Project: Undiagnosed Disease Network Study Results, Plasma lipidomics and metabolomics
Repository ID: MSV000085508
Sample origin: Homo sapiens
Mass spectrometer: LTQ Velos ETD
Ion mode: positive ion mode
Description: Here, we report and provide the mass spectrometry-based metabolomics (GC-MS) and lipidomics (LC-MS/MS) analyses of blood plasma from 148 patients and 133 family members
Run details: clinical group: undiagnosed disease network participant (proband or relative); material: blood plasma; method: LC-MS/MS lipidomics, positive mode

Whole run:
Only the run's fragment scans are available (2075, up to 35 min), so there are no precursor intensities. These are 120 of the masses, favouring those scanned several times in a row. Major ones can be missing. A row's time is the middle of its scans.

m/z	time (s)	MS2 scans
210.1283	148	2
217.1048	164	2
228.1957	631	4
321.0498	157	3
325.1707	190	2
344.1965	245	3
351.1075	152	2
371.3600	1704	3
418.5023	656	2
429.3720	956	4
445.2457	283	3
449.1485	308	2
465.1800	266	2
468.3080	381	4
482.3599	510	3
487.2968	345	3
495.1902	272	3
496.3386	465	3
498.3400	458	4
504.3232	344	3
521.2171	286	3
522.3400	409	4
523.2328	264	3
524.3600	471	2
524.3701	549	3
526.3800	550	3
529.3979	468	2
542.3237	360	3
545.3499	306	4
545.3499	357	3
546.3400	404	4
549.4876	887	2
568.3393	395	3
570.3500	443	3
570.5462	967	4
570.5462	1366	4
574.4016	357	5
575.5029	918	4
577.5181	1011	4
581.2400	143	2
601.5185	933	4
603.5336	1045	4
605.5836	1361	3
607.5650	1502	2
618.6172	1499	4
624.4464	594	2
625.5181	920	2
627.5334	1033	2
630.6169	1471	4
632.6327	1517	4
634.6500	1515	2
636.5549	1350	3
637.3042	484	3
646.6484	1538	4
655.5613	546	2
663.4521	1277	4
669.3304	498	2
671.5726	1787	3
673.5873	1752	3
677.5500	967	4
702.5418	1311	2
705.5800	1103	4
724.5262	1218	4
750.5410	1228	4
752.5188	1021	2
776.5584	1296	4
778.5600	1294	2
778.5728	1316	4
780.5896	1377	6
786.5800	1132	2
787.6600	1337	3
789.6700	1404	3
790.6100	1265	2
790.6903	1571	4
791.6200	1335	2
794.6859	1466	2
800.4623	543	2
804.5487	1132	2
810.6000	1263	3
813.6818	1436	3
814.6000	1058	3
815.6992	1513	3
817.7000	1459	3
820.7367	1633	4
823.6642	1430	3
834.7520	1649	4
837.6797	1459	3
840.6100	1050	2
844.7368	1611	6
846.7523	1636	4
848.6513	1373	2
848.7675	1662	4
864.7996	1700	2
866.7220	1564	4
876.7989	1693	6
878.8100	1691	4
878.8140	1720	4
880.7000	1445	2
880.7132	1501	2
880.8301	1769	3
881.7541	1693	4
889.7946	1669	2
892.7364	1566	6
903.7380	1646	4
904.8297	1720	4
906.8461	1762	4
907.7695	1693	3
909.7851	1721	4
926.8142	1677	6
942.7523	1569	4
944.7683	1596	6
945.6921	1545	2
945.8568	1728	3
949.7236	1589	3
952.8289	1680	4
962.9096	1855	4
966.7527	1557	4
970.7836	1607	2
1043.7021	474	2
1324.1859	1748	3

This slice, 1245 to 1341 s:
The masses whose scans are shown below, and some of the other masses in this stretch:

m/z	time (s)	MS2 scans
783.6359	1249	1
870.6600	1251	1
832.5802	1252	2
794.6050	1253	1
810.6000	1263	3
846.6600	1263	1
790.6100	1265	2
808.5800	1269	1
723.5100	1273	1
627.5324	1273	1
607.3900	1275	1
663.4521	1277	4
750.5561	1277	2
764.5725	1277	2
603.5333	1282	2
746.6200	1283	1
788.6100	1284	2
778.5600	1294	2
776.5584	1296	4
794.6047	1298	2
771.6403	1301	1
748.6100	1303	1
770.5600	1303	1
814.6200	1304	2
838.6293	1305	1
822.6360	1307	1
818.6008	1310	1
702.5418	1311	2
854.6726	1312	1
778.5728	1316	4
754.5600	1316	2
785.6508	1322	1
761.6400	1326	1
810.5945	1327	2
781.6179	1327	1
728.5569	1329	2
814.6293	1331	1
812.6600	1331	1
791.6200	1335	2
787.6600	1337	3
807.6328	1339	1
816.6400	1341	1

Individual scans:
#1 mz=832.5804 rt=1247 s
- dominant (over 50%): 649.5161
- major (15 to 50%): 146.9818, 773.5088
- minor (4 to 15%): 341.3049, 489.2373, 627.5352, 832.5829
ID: Tentatively the lipid PC 38:4 (C46H84NO8P, [M+Na]+).
Annotated peaks:
m/z 832.5829 C46H84NNaO8P+ precursor
m/z 773.5088 C43H75NaO8P+
m/z 627.5352 C41H71O4+
m/z 489.2373 C25H39NaO6P+
m/z 341.3049 C21H41O3+
m/z 146.9818 C2H5NaO4P+

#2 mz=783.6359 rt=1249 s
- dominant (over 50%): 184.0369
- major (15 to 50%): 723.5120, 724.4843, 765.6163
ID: Probably SM 40:3;O2, C45H87N2O6P, as [M+H]+. A better scan would help confirm this.
Annotated peaks:
m/z 184.0369 C4H11NO5P+

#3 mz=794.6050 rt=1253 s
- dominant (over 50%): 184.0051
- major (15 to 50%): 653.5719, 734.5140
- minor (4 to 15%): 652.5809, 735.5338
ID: Best ion formula, uncertain: C46H85NO7P+. A better scan would help confirm this. Some main peaks are unassigned, so the spectrum may be mixed.

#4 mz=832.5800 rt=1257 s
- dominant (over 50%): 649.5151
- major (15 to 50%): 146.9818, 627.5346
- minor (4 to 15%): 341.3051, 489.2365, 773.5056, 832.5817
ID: Tentatively the lipid PC 38:4 (C46H84NO8P, [M+Na]+).
Annotated peaks:
m/z 832.5817 C46H84NNaO8P+ precursor
m/z 773.5056 C43H75NaO8P+
m/z 489.2365 C25H39NaO6P+
m/z 341.3051 C21H41O3+
m/z 146.9818 C2H5NaO4P+

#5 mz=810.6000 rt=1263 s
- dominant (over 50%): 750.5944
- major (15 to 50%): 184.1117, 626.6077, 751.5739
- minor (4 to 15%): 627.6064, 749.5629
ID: Probably PC 38:4, C46H84NO8P, as [M+H]+.
Annotated peaks:
m/z 750.5944 C45H83O6P+•
m/z 627.6064 C43H79O2+
m/z 626.6077 C39H80NO4+
m/z 184.1117 C13H14N+

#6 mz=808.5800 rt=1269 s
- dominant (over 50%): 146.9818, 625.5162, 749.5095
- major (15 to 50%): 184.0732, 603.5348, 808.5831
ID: Best ion formula, uncertain: C44H84NNaO8P+. Likely class: Glycerophospholipids.
Annotated peaks:
m/z 808.5831 C44H84NNaO8P+ precursor
m/z 749.5095 C41H75NaO8P+
m/z 603.5348 C39H71O4+
m/z 146.9818 C2H5NaO4P+

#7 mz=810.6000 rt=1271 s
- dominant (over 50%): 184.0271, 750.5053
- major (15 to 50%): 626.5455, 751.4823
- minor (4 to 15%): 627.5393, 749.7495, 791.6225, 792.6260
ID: Best ion formula, uncertain: C46H85NO8P+. Some main peaks are unassigned, so the spectrum may be mixed.

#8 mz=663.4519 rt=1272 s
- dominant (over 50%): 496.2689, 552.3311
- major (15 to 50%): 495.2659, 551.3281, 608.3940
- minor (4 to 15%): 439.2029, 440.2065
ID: [M+H]+ of C42H63O4P, probably Tris(2,4-di-tert-butylphenyl)phosphate, CC(C)(C)c1ccc(OP(=O)(Oc2ccc(C(C)(C)C)cc2C(C)(C)C)Oc2ccc(C(C)(C)C)cc2C(C)(C)C)c(C(C)(C)C)c1.

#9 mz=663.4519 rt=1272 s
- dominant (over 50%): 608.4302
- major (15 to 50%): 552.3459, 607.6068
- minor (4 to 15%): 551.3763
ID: Composition C42H64O4P+; not identified further. A better scan would help confirm this.

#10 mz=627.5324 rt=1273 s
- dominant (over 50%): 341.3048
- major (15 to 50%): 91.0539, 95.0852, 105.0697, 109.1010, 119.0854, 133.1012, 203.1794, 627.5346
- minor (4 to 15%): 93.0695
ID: Likely formula C41H72O5 ([M+H-H2O]+, ion C41H71O4+).
Annotated peaks:
m/z 627.5346 C41H71O4+ precursor
m/z 341.3048 C21H41O3+
m/z 203.1794 C15H23+
m/z 133.1012 C10H13+
m/z 119.0854 C9H11+
m/z 109.1010 C8H13+
m/z 105.0697 C8H9+
m/z 95.0852 C7H11+
m/z 93.0695 C7H9+
m/z 91.0539 C7H7+

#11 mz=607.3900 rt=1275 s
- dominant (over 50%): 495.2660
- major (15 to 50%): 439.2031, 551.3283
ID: Likely formula C38H55O4P ([M+H]+, ion C38H56O4P+). Likely class: Organic phosphoric acids and derivatives.
Annotated peaks:
m/z 551.3283 C34H48O4P+
m/z 495.2660 C30H40O4P+
m/z 439.2031 C26H32O4P+
Structure candidates for C38H55O4P [M+H]+, most likely first:
0.16 CC(C)(C)c1ccc(OP(=O)(Oc2ccc(C(C)(C)C)cc2C(C)(C)C)Oc2ccc(C(C)(C)C)cc2C(C)(C)C)cc1 (in silico)
0.04 (2-tert-butylphenyl) bis(2,4-ditert-butylphenyl) phosphate, CC(C)(C)c1ccc(OP(=O)(Oc2ccccc2C(C)(C)C)Oc2ccc(C(C)(C)C)cc2C(C)(C)C)c(C(C)(C)C)c1
0.80 not listed

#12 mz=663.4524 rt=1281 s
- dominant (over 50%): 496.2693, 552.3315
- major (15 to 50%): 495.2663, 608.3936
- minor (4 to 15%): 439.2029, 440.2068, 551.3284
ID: [M+H]+ of C42H63O4P, probably Tris(2,4-di-tert-butylphenyl)phosphate, CC(C)(C)c1ccc(OP(=O)(Oc2ccc(C(C)(C)C)cc2C(C)(C)C)Oc2ccc(C(C)(C)C)cc2C(C)(C)C)c(C(C)(C)C)c1.

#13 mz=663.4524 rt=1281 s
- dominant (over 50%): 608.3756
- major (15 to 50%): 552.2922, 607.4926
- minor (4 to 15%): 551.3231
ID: Composition C42H64O4P+; not identified further. A better scan would help confirm this. Some main peaks are unassigned, so the spectrum may be mixed.

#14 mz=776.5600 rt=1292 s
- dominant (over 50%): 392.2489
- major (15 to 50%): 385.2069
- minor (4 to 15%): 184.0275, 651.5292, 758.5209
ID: Composition C45H79NO7P+; not identified further. Likely class: Glycerophospholipids. A better scan would help confirm this.
Annotated peaks:
m/z 758.5209 C45H75O7P+•

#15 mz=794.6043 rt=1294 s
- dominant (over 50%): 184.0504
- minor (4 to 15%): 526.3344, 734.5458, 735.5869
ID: Composition C46H85NO7P+; not identified further. A better scan would help confirm this.

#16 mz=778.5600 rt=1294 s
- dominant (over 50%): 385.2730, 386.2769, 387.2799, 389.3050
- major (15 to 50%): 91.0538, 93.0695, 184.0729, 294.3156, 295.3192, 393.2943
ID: By mass alone: 93.0695 C7H9+, 91.0538 C7H7+. Possible markers: 91.0538 (benzyl or tropylium).

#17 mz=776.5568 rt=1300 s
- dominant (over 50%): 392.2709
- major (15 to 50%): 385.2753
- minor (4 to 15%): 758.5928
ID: Best ion formula, uncertain: C45H79NO7P+. A better scan would help confirm this.

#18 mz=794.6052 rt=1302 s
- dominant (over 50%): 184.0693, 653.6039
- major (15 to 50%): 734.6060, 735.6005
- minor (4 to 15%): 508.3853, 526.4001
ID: Best ion formula, uncertain: C46H85NO7P+.

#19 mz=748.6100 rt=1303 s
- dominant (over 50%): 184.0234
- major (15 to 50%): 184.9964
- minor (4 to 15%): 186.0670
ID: Best ion formula, uncertain: C42H85NO7P+. What was isolated is the M+2 isotope of that ion.

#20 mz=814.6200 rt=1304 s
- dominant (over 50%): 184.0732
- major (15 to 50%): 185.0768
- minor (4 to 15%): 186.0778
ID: Tentatively the lipid PC 38:3 (C46H86NO8P, [M+H]+). What was isolated is the M+2 isotope of that ion.

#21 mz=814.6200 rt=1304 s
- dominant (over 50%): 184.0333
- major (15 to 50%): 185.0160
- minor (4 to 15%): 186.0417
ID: Best ion formula, uncertain: C46H87NO8P+. What was isolated is the M+2 isotope of that ion.

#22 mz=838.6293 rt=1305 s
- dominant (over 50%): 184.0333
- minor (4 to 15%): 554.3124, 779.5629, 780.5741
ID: Best ion formula, uncertain: C48H89NO8P+. A better scan would help confirm this.

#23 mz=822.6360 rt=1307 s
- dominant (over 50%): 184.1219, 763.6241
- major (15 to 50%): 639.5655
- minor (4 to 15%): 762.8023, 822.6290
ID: Best ion formula, uncertain: C48H89NO7P+. A better scan would help confirm this.

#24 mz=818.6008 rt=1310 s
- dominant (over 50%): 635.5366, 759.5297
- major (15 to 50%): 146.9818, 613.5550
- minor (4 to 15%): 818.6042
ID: Likely formula C46H86NO7P ([M+Na]+, ion C46H86NNaO7P+).
Annotated peaks:
m/z 818.6042 C46H86NNaO7P+ precursor
m/z 759.5297 C43H77NaO7P+
m/z 146.9818 C2H5NaO4P+

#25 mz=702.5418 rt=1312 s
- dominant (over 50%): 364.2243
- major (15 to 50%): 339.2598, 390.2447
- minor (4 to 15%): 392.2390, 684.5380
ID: Likely formula C39H76NO7P ([M+H]+, ion C39H77NO7P+). Likely class: Glycerophospholipids. A better scan would help confirm this.
Annotated peaks:
m/z 364.2243 C17H35NO5P+

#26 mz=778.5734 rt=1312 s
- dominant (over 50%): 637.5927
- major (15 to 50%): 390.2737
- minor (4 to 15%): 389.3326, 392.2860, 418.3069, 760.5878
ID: Composition C45H81NO7P+; not identified further. A better scan would help confirm this.
Annotated peaks:
m/z 637.5927 C44H77O2+
m/z 418.3069 C22H45NO4P+

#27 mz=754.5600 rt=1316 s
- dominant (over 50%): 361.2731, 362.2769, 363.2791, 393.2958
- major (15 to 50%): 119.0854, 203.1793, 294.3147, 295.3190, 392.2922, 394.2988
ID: By mass alone: 119.0854 C9H11+.

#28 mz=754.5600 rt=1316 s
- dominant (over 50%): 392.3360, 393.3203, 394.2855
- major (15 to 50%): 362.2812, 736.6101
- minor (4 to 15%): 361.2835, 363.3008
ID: Candidate ion formulas, none certain: C39H81NO10P+ 0.11.

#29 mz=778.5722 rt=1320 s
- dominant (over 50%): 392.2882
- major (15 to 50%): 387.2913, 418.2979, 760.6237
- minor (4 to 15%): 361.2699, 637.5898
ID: Composition C45H81NO7P+; not identified further.

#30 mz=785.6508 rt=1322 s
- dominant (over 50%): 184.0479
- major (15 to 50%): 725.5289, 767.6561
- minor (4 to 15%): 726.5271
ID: Best ion formula, uncertain: C45H90N2O6P+.

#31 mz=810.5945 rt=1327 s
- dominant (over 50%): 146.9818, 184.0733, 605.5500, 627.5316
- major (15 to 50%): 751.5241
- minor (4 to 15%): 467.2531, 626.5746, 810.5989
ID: Best ion formula, uncertain: C44H86NNaO8P+. A better scan would help confirm this.
Annotated peaks:
m/z 810.5989 C44H86NNaO8P+ precursor
m/z 751.5241 C41H77NaO8P+
m/z 467.2531 C23H41NaO6P+
m/z 146.9818 C2H5NaO4P+

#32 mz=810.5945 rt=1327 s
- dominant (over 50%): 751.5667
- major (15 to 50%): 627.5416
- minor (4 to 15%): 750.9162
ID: Best ion formula, uncertain: C44H86NNaO8P+. A better scan would help confirm this.

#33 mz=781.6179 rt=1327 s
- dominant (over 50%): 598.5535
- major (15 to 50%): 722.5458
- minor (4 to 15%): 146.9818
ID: Likely formula C43H87N2O6P ([M+Na]+, ion C43H87N2NaO6P+). Likely class: Sphingolipids.
Annotated peaks:
m/z 722.5458 C40H78NNaO6P+
m/z 146.9818 C2H5NaO4P+

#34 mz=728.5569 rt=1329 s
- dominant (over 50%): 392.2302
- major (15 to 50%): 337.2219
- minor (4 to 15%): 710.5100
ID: Best ion formula, uncertain: C41H79NO7P+.

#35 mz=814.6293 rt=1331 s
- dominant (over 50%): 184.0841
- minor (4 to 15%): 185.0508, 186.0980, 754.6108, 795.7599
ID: Composition C46H89NO8P+; not identified further. A better scan would help confirm this.

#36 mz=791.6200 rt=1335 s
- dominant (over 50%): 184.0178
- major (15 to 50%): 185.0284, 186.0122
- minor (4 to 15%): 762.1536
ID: Best ion formula, uncertain: C47H84NO8+. What was isolated is the M+1 isotope of that ion.

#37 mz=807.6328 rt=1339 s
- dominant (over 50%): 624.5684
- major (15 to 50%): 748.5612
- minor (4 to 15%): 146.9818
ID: Tentatively the lipid SM 40:2;O2 (C45H89N2O6P, [M+Na]+).
Annotated peaks:
m/z 748.5612 C42H80NNaO6P+
m/z 146.9818 C2H5NaO4P+

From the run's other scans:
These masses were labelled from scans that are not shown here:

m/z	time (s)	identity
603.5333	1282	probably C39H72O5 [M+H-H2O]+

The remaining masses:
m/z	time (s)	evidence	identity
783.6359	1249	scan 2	likely SM 40:3;O2, C45H87N2O6P [M+H]+
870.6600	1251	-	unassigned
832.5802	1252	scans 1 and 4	tentatively PC 38:4, C46H84NO8P [M+Na]+
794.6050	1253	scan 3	tentatively C46H85NO7P+ (the spectrum may be mixed)
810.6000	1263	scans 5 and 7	likely PC 38:4, C46H84NO8P [M+H]+
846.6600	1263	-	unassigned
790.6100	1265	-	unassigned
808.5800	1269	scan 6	tentatively C44H84NNaO8P+
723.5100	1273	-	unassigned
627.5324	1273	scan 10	probably C41H72O5 [M+H-H2O]+
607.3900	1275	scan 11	probably C38H55O4P [M+H]+
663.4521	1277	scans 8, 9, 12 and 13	likely Tris(2,4-di-tert-butylphenyl)phosphate, C42H63O4P [M+H]+, usually a lab contaminant
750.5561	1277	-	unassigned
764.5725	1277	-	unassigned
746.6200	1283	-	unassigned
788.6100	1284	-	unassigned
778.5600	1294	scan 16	unassigned
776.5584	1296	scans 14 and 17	probably C45H79NO7P+
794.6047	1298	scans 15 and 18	probably C46H85NO7P+
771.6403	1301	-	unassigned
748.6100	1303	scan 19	perhaps an isotope peak of C42H85NO7P+
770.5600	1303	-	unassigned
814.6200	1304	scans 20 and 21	perhaps an isotope peak of C46H87NO8P+
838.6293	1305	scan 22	tentatively C48H89NO8P+
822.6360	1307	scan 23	tentatively C48H89NO7P+
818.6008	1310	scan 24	probably C46H86NO7P [M+Na]+
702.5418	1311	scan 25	probably C39H76NO7P [M+H]+
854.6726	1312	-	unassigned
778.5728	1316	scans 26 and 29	probably C45H81NO7P+
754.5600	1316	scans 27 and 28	unassigned
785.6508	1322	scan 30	tentatively C45H90N2O6P+
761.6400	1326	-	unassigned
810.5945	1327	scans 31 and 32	tentatively C44H86NNaO8P+
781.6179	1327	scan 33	probably C43H87N2O6P [M+Na]+
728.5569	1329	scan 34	tentatively C41H79NO7P+
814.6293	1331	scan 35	probably C46H89NO8P+
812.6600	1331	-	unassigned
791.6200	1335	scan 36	perhaps an isotope peak of C47H84NO8+
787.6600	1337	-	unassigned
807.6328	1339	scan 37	tentatively SM 40:2;O2, C45H89N2O6P [M+Na]+
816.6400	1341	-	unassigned